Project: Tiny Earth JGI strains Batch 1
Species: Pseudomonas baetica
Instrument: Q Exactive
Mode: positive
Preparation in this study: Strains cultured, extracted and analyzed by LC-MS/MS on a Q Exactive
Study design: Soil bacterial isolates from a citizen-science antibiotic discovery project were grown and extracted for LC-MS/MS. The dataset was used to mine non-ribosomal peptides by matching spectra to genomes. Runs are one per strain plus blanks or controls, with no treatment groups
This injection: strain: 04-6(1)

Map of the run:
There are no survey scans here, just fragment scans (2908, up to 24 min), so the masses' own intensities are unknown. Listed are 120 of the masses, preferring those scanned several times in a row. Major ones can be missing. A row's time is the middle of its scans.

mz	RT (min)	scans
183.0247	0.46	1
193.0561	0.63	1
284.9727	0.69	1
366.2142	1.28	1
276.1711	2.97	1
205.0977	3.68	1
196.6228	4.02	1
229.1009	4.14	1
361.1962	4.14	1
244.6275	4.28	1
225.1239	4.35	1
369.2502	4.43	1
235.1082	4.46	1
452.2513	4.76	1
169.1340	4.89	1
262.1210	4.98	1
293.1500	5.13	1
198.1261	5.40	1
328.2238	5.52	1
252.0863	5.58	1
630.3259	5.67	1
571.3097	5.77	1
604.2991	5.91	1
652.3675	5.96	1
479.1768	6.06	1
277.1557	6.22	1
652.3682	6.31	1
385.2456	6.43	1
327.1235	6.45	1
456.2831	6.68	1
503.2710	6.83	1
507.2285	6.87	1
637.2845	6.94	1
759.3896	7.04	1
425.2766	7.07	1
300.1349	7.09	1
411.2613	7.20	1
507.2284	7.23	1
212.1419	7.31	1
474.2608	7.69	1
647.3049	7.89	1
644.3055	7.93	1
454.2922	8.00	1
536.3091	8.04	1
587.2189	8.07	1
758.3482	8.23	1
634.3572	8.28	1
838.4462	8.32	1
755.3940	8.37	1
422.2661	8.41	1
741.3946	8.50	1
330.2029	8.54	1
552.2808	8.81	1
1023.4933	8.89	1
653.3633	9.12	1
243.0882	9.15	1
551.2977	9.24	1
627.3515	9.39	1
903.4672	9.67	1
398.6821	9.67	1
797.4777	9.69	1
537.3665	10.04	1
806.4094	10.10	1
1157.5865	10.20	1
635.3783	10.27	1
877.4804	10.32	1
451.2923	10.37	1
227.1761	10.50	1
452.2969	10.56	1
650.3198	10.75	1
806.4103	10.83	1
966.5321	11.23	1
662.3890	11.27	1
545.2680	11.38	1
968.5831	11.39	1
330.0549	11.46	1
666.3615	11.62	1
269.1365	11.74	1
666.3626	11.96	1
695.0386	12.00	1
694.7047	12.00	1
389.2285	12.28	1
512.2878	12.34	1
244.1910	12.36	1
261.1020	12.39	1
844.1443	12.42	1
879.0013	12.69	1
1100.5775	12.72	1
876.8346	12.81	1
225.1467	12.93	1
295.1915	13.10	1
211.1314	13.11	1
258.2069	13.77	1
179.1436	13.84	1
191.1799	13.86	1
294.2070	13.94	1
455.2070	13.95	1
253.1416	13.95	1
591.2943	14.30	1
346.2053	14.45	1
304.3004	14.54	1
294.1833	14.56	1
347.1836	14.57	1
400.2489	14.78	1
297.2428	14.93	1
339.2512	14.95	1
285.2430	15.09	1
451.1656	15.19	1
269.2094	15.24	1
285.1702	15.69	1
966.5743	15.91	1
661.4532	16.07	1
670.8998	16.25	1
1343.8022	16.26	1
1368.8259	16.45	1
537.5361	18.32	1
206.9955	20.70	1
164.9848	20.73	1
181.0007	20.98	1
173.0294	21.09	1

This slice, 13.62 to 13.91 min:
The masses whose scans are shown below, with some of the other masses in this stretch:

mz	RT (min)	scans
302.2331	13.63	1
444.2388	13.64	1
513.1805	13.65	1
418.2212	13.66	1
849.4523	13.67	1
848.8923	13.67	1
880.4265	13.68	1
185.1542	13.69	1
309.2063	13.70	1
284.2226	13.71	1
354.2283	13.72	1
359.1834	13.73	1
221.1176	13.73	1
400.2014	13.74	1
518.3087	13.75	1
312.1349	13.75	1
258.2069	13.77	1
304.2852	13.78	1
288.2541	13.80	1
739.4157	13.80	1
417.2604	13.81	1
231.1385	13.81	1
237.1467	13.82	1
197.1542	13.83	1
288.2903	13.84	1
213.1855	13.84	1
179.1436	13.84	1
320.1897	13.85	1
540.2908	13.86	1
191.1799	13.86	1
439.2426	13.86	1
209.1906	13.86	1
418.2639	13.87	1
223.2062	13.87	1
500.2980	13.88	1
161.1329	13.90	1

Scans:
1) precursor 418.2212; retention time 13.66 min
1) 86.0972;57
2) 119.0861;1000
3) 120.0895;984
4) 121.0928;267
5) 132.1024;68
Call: Low-mass fragments fit 132.1024 C6H14NO2+, 119.0861 C9H11+.

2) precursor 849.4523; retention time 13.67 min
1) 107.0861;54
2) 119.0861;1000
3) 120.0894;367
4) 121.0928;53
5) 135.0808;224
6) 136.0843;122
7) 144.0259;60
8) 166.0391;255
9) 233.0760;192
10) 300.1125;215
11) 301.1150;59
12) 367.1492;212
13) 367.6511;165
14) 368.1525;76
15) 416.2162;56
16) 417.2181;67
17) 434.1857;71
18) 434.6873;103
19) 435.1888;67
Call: Low-mass fragments fit 135.0808 C9H11O+, 119.0861 C9H11+, 107.0861 C8H11+.

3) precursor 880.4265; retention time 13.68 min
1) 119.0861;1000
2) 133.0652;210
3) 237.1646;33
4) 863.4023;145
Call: Mass differences fit NH3 to 863.4023. Low-mass fragments fit 119.0861 C9H11+.

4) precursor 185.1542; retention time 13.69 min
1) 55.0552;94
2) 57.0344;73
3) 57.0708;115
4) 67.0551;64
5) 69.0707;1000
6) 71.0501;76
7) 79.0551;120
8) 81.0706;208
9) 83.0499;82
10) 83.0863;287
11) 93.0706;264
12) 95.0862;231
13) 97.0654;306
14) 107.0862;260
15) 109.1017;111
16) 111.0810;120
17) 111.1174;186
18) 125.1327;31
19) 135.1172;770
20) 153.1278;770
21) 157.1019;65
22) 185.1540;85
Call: Ion formula C11H21O2+; adduct and structure open.
Fragment ions:
- 55.0552 C4H7+
- 57.0344 C3H5O+
- 57.0708 C4H9+
- 67.0551 C5H7+
- 69.0707 C5H9+
- 71.0501 C4H7O+
- 79.0551 C6H7+
- 81.0706 C6H9+
- 83.0499 C5H7O+
- 83.0863 C6H11+
- 93.0706 C7H9+
- 95.0862 C7H11+ loss of C4H10O2
- 97.0654 C6H9O+ loss of C5H12O
- 107.0862 C8H11+
- 109.1017 C8H13+ loss of C3H8O2
- 111.0810 C7H11O+ loss of C4H10O
- 111.1174 C8H15+ loss of C3H6O2
- 135.1172 C10H15+
- 153.1278 C10H17O+ loss of CH4O
- 185.1540 precursor

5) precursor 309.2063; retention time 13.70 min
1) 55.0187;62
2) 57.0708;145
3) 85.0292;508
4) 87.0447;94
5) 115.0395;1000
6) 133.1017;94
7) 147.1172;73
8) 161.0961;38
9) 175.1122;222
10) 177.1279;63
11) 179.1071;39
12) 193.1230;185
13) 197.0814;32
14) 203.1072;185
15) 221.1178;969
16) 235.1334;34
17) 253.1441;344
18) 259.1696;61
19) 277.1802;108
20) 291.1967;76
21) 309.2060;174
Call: Ion formula C18H29O4+; adduct and structure open.
Fragment ions:
- 55.0187 C3H3O+
- 57.0708 C4H9+
- 85.0292 C4H5O2+
- 87.0447 C4H7O2+
- 115.0395 C5H7O3+
- 133.1017 C10H13+
- 147.1172 C11H15+
- 175.1122 C12H15O+
- 177.1279 C12H17O+
- 193.1230 C12H17O2+
- 221.1178 C13H17O3+ loss of C5H12O
- 253.1441 C14H21O4+ loss of C4H8
- 259.1696 C17H23O2+
- 277.1802 C17H25O3+ loss of CH4O
- 291.1967 C18H27O3+ loss of H2O
- 309.2060 precursor

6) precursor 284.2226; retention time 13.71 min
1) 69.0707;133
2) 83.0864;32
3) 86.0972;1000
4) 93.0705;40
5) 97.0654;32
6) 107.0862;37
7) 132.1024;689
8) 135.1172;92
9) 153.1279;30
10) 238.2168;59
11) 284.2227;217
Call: Ion formula C16H30NO3+; adduct and structure open.
Fragment ions:
- 69.0707 C5H9+
- 86.0972 C5H12N+
- 93.0705 C7H9+
- 132.1024 C6H14NO2+
- 135.1172 C10H15+
- 238.2168 C15H28NO+ loss of CH2O2
- 284.2227 precursor

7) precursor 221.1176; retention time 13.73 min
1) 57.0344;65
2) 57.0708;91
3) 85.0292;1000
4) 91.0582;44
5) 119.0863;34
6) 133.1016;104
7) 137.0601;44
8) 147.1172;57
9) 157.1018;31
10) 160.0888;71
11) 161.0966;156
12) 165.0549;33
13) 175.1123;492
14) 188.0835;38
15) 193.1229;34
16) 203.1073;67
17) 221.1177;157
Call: Ion formula C13H17O3+; adduct and structure open.
Fragment ions:
- 57.0344 C3H5O+
- 57.0708 C4H9+
- 85.0292 C4H5O2+
- 133.1016 C10H13+ loss of C3H4O3
- 137.0601 C8H9O2+ loss of C5H8O
- 147.1172 C11H15+ loss of C2H2O3
- 161.0966 C11H13O+ loss of C2H4O2
- 175.1123 C12H15O+ loss of CH2O2
- 203.1073 C13H15O2+ loss of H2O
- 221.1177 precursor

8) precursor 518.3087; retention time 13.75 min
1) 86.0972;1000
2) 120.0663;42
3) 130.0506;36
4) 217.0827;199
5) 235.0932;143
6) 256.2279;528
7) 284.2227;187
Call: Low-mass fragments fit 86.0972 C5H12N+. Ranked ion formulas (unconfirmed): C24H44N3O9+ 0.10.

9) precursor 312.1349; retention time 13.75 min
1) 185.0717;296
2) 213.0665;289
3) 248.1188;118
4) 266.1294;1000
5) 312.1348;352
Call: Ion C17H18N3O3+, likely [M+H]+ of C17H17N3O3; structure open.
Possible structures for C17H17N3O3 [M+H]+ (probability):
- CC(C)C(NC(=O)c1cc2c(cn1)[nH]c1ccccc12)C(=O)O 0.31
- CC(C)C(NC(=O)c1nccc2c1[nH]c1ccccc12)C(=O)O (in silico) 0.09
- not listed 0.60
Fragment ions:
- 185.0717 C11H9N2O+
- 213.0665 C12H9N2O2+ loss of C5H9NO
- 248.1188 C16H14N3+ loss of CH2O2 + H2O
- 266.1294 C16H16N3O+ loss of CH2O2
- 312.1348 precursor

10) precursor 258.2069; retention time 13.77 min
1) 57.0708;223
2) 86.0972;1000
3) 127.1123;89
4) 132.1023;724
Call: Leu-C8:0, C14H27NO3, [M+H]+, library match (level 2). SMILES CCCCCCCC(=O)NC(CC(C)C)C(=O)O Stereochemistry is not determined.
Fragment ions:
- 57.0708 C4H9+
- 86.0972 C5H12N+
- 127.1123 C8H15O+
- 132.1023 C6H14NO2+

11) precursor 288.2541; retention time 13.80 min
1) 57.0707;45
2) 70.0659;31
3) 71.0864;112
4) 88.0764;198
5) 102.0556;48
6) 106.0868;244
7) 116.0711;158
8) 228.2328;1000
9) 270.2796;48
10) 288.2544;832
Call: Ion C16H34NO3+, likely [M+H]+ of C16H33NO3; structure open.
Fragment ions:
- 57.0707 C4H9+
- 71.0864 C5H11+
- 88.0764 C4H10NO+
- 102.0556 C4H8NO2+
- 106.0868 C4H12NO2+
- 116.0711 C5H10NO2+
- 228.2328 C14H30NO+ loss of C2H4O2
- 288.2544 precursor

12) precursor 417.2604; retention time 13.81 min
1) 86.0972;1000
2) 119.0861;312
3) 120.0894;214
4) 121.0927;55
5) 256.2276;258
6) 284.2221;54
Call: Ion C20H37N2O7+, likely [M+H]+ of C20H36N2O7; structure open. This ion alone may not settle the call.
Fragment ions:
- 86.0972 C5H12N+
- 119.0861 C9H11+
- 256.2276 C15H30NO2+
- 284.2221 C16H30NO3+

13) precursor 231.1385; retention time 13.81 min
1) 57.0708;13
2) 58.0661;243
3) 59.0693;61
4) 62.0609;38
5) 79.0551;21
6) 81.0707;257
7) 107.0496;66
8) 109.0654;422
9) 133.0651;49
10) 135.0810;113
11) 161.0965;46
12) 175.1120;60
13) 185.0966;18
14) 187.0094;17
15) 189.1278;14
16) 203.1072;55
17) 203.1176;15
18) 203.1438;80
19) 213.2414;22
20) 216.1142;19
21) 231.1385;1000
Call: Ion formula C15H19O2+; adduct and structure open.
Fragment ions:
- 79.0551 C6H7+
- 81.0707 C6H9+
- 107.0496 C7H7O+
- 109.0654 C7H9O+
- 133.0651 C9H9O+ loss of C6H10O
- 135.0810 C9H11O+ loss of C6H8O
- 161.0965 C11H13O+ loss of C4H6O
- 175.1120 C12H15O+ loss of C3H4O
- 185.0966 C13H13O+ loss of C2H6O
- 203.1072 C13H15O2+ loss of C2H4
- 203.1438 C14H19O+ loss of CO
- 231.1385 precursor

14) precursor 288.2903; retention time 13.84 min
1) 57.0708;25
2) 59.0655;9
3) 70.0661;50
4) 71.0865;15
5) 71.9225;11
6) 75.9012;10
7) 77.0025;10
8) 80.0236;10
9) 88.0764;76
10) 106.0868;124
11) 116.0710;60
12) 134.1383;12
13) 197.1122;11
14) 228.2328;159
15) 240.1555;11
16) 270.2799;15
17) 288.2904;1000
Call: Ion formula C17H38NO2+; adduct and structure open.
Fragment ions:
- 57.0708 C4H9+
- 71.0865 C5H11+
- 228.2328 C14H30NO+ loss of C3H8O
- 270.2799 C17H36NO+ loss of H2O
- 288.2904 precursor

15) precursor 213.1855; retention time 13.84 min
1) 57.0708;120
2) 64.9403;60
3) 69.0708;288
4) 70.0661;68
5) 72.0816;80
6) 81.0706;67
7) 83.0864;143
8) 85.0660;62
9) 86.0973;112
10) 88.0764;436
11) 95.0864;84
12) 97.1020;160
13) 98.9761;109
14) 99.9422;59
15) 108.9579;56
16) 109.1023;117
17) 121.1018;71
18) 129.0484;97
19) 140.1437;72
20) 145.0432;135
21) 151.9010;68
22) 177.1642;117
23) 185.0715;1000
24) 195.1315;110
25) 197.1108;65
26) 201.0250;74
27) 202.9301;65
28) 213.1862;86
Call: Mass differences fit 2 H2O to 177.1642. Low-mass fragments fit 140.1437 C9H18N+, 97.1020 C7H13+, 81.0706 C6H9+.

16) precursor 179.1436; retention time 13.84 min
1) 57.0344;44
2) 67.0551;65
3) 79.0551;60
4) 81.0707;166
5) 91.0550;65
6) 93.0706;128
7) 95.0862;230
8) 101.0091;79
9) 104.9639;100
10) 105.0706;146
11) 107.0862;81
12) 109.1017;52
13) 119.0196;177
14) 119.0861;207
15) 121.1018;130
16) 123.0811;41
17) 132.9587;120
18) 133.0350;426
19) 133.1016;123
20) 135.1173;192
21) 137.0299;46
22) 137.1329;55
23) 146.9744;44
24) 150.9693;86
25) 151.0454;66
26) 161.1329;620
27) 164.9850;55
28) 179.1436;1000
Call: Ion formula C12H19O+; adduct and structure open.
Fragment ions:
- 57.0344 C3H5O+
- 67.0551 C5H7+
- 79.0551 C6H7+
- 81.0707 C6H9+ loss of C6H10O
- 91.0550 C7H7+ loss of C5H12O
- 93.0706 C7H9+ loss of C5H10O
- 95.0862 C7H11+ loss of C5H8O
- 105.0706 C8H9+ loss of C4H10O
- 107.0862 C8H11+ loss of C4H8O
- 109.1017 C8H13+ loss of C4H6O
- 119.0861 C9H11+ loss of C3H8O
- 121.1018 C9H13+ loss of C3H6O
- 123.0811 C8H11O+ loss of C4H8
- 133.1016 C10H13+ loss of C2H6O
- 135.1173 C10H15+ loss of C2H4O
- 137.1329 C10H17+ loss of C2H2O
- 161.1329 C12H17+ loss of H2O
- 179.1436 precursor

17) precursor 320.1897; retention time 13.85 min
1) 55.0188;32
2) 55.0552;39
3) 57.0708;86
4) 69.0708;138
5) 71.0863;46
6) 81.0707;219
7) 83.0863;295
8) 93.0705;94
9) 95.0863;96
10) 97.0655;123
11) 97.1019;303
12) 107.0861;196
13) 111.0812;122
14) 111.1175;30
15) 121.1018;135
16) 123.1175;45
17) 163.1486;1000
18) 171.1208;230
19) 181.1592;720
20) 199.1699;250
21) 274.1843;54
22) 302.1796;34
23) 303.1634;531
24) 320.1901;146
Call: Ion formula C15H30NO4S+; adduct and structure open.
Fragment ions:
- 57.0708 C4H9+
- 69.0708 C5H9+
- 71.0863 C5H11+
- 81.0707 C6H9+
- 83.0863 C6H11+
- 93.0705 C7H9+
- 95.0863 C7H11+
- 97.0655 C6H9O+
- 97.1019 C7H13+
- 107.0861 C8H11+
- 111.0812 C7H11O+
- 121.1018 C9H13+
- 123.1175 C9H15+
- 163.1486 C12H19+
- 171.1208 C10H19S+
- 181.1592 C12H21O+
- 199.1699 C12H23O2+
- 274.1843 C14H28NO2S+ loss of CH2O2
- 303.1634 C15H27O4S+ loss of NH3
- 320.1901 precursor

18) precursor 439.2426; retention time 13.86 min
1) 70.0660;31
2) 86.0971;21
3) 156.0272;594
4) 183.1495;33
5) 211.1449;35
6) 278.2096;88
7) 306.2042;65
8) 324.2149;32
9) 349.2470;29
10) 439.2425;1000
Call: Comes out with scan 12, and the two masses fit one molecule, C20H36N2O7, as [M+H]+ there and [M+Na]+ here. So this ion is probably C20H36N2NaO7+.
Possible structures for C20H36N2O7 [M+Na]+ (probability):
- CCCCCCCC(O)CC(=O)NC(CC(C)C)C(=O)NC(CC(=O)O)C(=O)O (in silico) 0.06
- CCCCCCCC(O)CC(=O)NC(C(=O)NC(CC(=O)O)C(=O)O)C(C)CC (in silico) 0.05
- not listed 0.89
Fragment ions:
- 70.0660 C4H8N+
- 156.0272 C4H7NNaO4+
- 183.1495 C10H19N2O+
- 211.1449 C11H19N2O2+
- 278.2096 C15H29NNaO2+
- 306.2042 C16H29NNaO3+
- 324.2149 C16H31NNaO4+
- 349.2470 C18H34N2NaO3+ loss of C2H2O4
- 439.2425 precursor

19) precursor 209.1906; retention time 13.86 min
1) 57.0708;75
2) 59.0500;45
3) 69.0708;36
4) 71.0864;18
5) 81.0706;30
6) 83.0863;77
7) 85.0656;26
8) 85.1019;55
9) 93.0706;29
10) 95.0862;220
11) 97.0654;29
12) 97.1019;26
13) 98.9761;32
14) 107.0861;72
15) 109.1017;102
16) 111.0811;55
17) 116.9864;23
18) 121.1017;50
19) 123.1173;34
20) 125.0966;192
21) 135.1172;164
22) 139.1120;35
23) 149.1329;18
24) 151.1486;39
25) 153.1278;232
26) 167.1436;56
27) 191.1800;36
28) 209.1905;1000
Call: Ion formula C14H25O+; adduct and structure open.
Fragment ions:
- 57.0708 C4H9+
- 59.0500 C3H7O+
- 69.0708 C5H9+
- 71.0864 C5H11+
- 81.0706 C6H9+
- 83.0863 C6H11+
- 85.0656 C5H9O+
- 85.1019 C6H13+
- 93.0706 C7H9+
- 95.0862 C7H11+
- 97.0654 C6H9O+
- 97.1019 C7H13+
- 107.0861 C8H11+
- 109.1017 C8H13+
- 111.0811 C7H11O+ loss of C7H14
- 121.1017 C9H13+ loss of C5H12O
- 123.1173 C9H15+ loss of C5H10O
- 125.0966 C8H13O+ loss of C6H12
- 135.1172 C10H15+ loss of C4H10O
- 139.1120 C9H15O+ loss of C5H10
- 149.1329 C11H17+ loss of C3H8O
- 151.1486 C11H19+ loss of C3H6O
- 153.1278 C10H17O+ loss of C4H8
- 167.1436 C11H19O+ loss of C3H6
- 191.1800 C14H23+ loss of H2O
- 209.1905 precursor

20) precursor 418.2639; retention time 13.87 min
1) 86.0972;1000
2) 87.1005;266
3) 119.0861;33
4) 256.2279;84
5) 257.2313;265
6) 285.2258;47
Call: Low-mass fragments fit 86.0972 C5H12N+. Ranked ion formulas (unconfirmed): C21H40NO5S+ 0.29.

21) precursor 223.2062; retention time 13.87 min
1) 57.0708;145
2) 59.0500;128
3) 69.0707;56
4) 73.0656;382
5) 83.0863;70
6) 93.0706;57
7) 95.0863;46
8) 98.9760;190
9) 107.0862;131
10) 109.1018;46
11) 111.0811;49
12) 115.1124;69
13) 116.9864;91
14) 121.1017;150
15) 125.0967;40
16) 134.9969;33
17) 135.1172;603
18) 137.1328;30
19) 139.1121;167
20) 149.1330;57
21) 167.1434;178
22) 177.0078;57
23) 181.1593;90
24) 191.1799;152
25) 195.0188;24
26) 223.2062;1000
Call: Ion formula C15H27O+; adduct and structure open.
Fragment ions:
- 57.0708 C4H9+
- 59.0500 C3H7O+
- 69.0707 C5H9+
- 73.0656 C4H9O+
- 83.0863 C6H11+
- 93.0706 C7H9+
- 95.0863 C7H11+
- 107.0862 C8H11+
- 109.1018 C8H13+
- 111.0811 C7H11O+
- 115.1124 C7H15O+
- 121.1017 C9H13+
- 125.0967 C8H13O+ loss of C7H14
- 135.1172 C10H15+ loss of C5H12O
- 137.1328 C10H17+ loss of C5H10O
- 139.1121 C9H15O+ loss of C6H12
- 149.1330 C11H17+ loss of C4H10O
- 167.1434 C11H19O+ loss of C4H8
- 181.1593 C12H21O+ loss of C3H6
- 191.1799 C14H23+ loss of CH4O
- 223.2062 precursor

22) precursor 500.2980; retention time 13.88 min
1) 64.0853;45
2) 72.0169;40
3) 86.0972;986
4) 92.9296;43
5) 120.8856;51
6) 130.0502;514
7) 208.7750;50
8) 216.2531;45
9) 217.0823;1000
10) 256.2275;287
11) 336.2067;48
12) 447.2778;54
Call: Low-mass fragments fit 130.0502 C5H8NO3+, 86.0972 C5H12N+.

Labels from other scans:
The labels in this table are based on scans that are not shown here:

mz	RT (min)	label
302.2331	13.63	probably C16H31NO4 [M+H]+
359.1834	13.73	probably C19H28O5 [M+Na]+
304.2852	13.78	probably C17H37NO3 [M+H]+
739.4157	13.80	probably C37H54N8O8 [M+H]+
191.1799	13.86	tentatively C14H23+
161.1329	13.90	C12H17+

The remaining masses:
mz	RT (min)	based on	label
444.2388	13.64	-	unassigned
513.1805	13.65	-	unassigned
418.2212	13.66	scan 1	unassigned
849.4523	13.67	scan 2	unassigned
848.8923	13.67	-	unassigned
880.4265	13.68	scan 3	unassigned
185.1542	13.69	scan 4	C11H21O2+
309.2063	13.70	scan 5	C18H29O4+
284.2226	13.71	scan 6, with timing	probably [M+H-H2O]+ of the molecule that gives 302.2331 (C16H31NO4)
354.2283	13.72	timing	probably [M+NH4]+ of the molecule that gives 359.1834 (C19H28O5)
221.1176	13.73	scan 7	C13H17O3+
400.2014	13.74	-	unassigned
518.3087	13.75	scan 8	unassigned
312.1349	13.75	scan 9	probably C17H17N3O3 [M+H]+
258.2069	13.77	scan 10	putatively Leu-C8:0 or an isomer, C14H27NO3 [M+H]+
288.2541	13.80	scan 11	probably C16H33NO3 [M+H]+
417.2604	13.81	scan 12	probably C20H36N2O7 [M+H]+
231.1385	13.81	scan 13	C15H19O2+
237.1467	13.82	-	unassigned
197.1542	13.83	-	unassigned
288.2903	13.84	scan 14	C17H38NO2+
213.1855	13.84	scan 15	unassigned
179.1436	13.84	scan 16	C12H19O+
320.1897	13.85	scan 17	C15H30NO4S+
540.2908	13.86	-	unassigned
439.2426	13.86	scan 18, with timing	probably [M+Na]+ of the molecule that gives 417.2604 (C20H36N2O7)
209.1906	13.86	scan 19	C14H25O+
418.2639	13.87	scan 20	unassigned
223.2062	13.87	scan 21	C15H27O+
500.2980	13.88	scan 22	unassigned

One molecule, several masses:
- At 13.63 min, 2 masses probably come from one molecule, C16H31NO4: 302.2331 [M+H]+ and 284.2226 [M+H-H2O]+.
- At 13.73 min, 2 masses probably come from one molecule, C19H28O5: 359.1834 [M+Na]+ and 354.2283 [M+NH4]+.
- At 13.81 min, 2 masses probably come from one molecule, C20H36N2O7: 417.2604 [M+H]+ and 439.2426 [M+Na]+.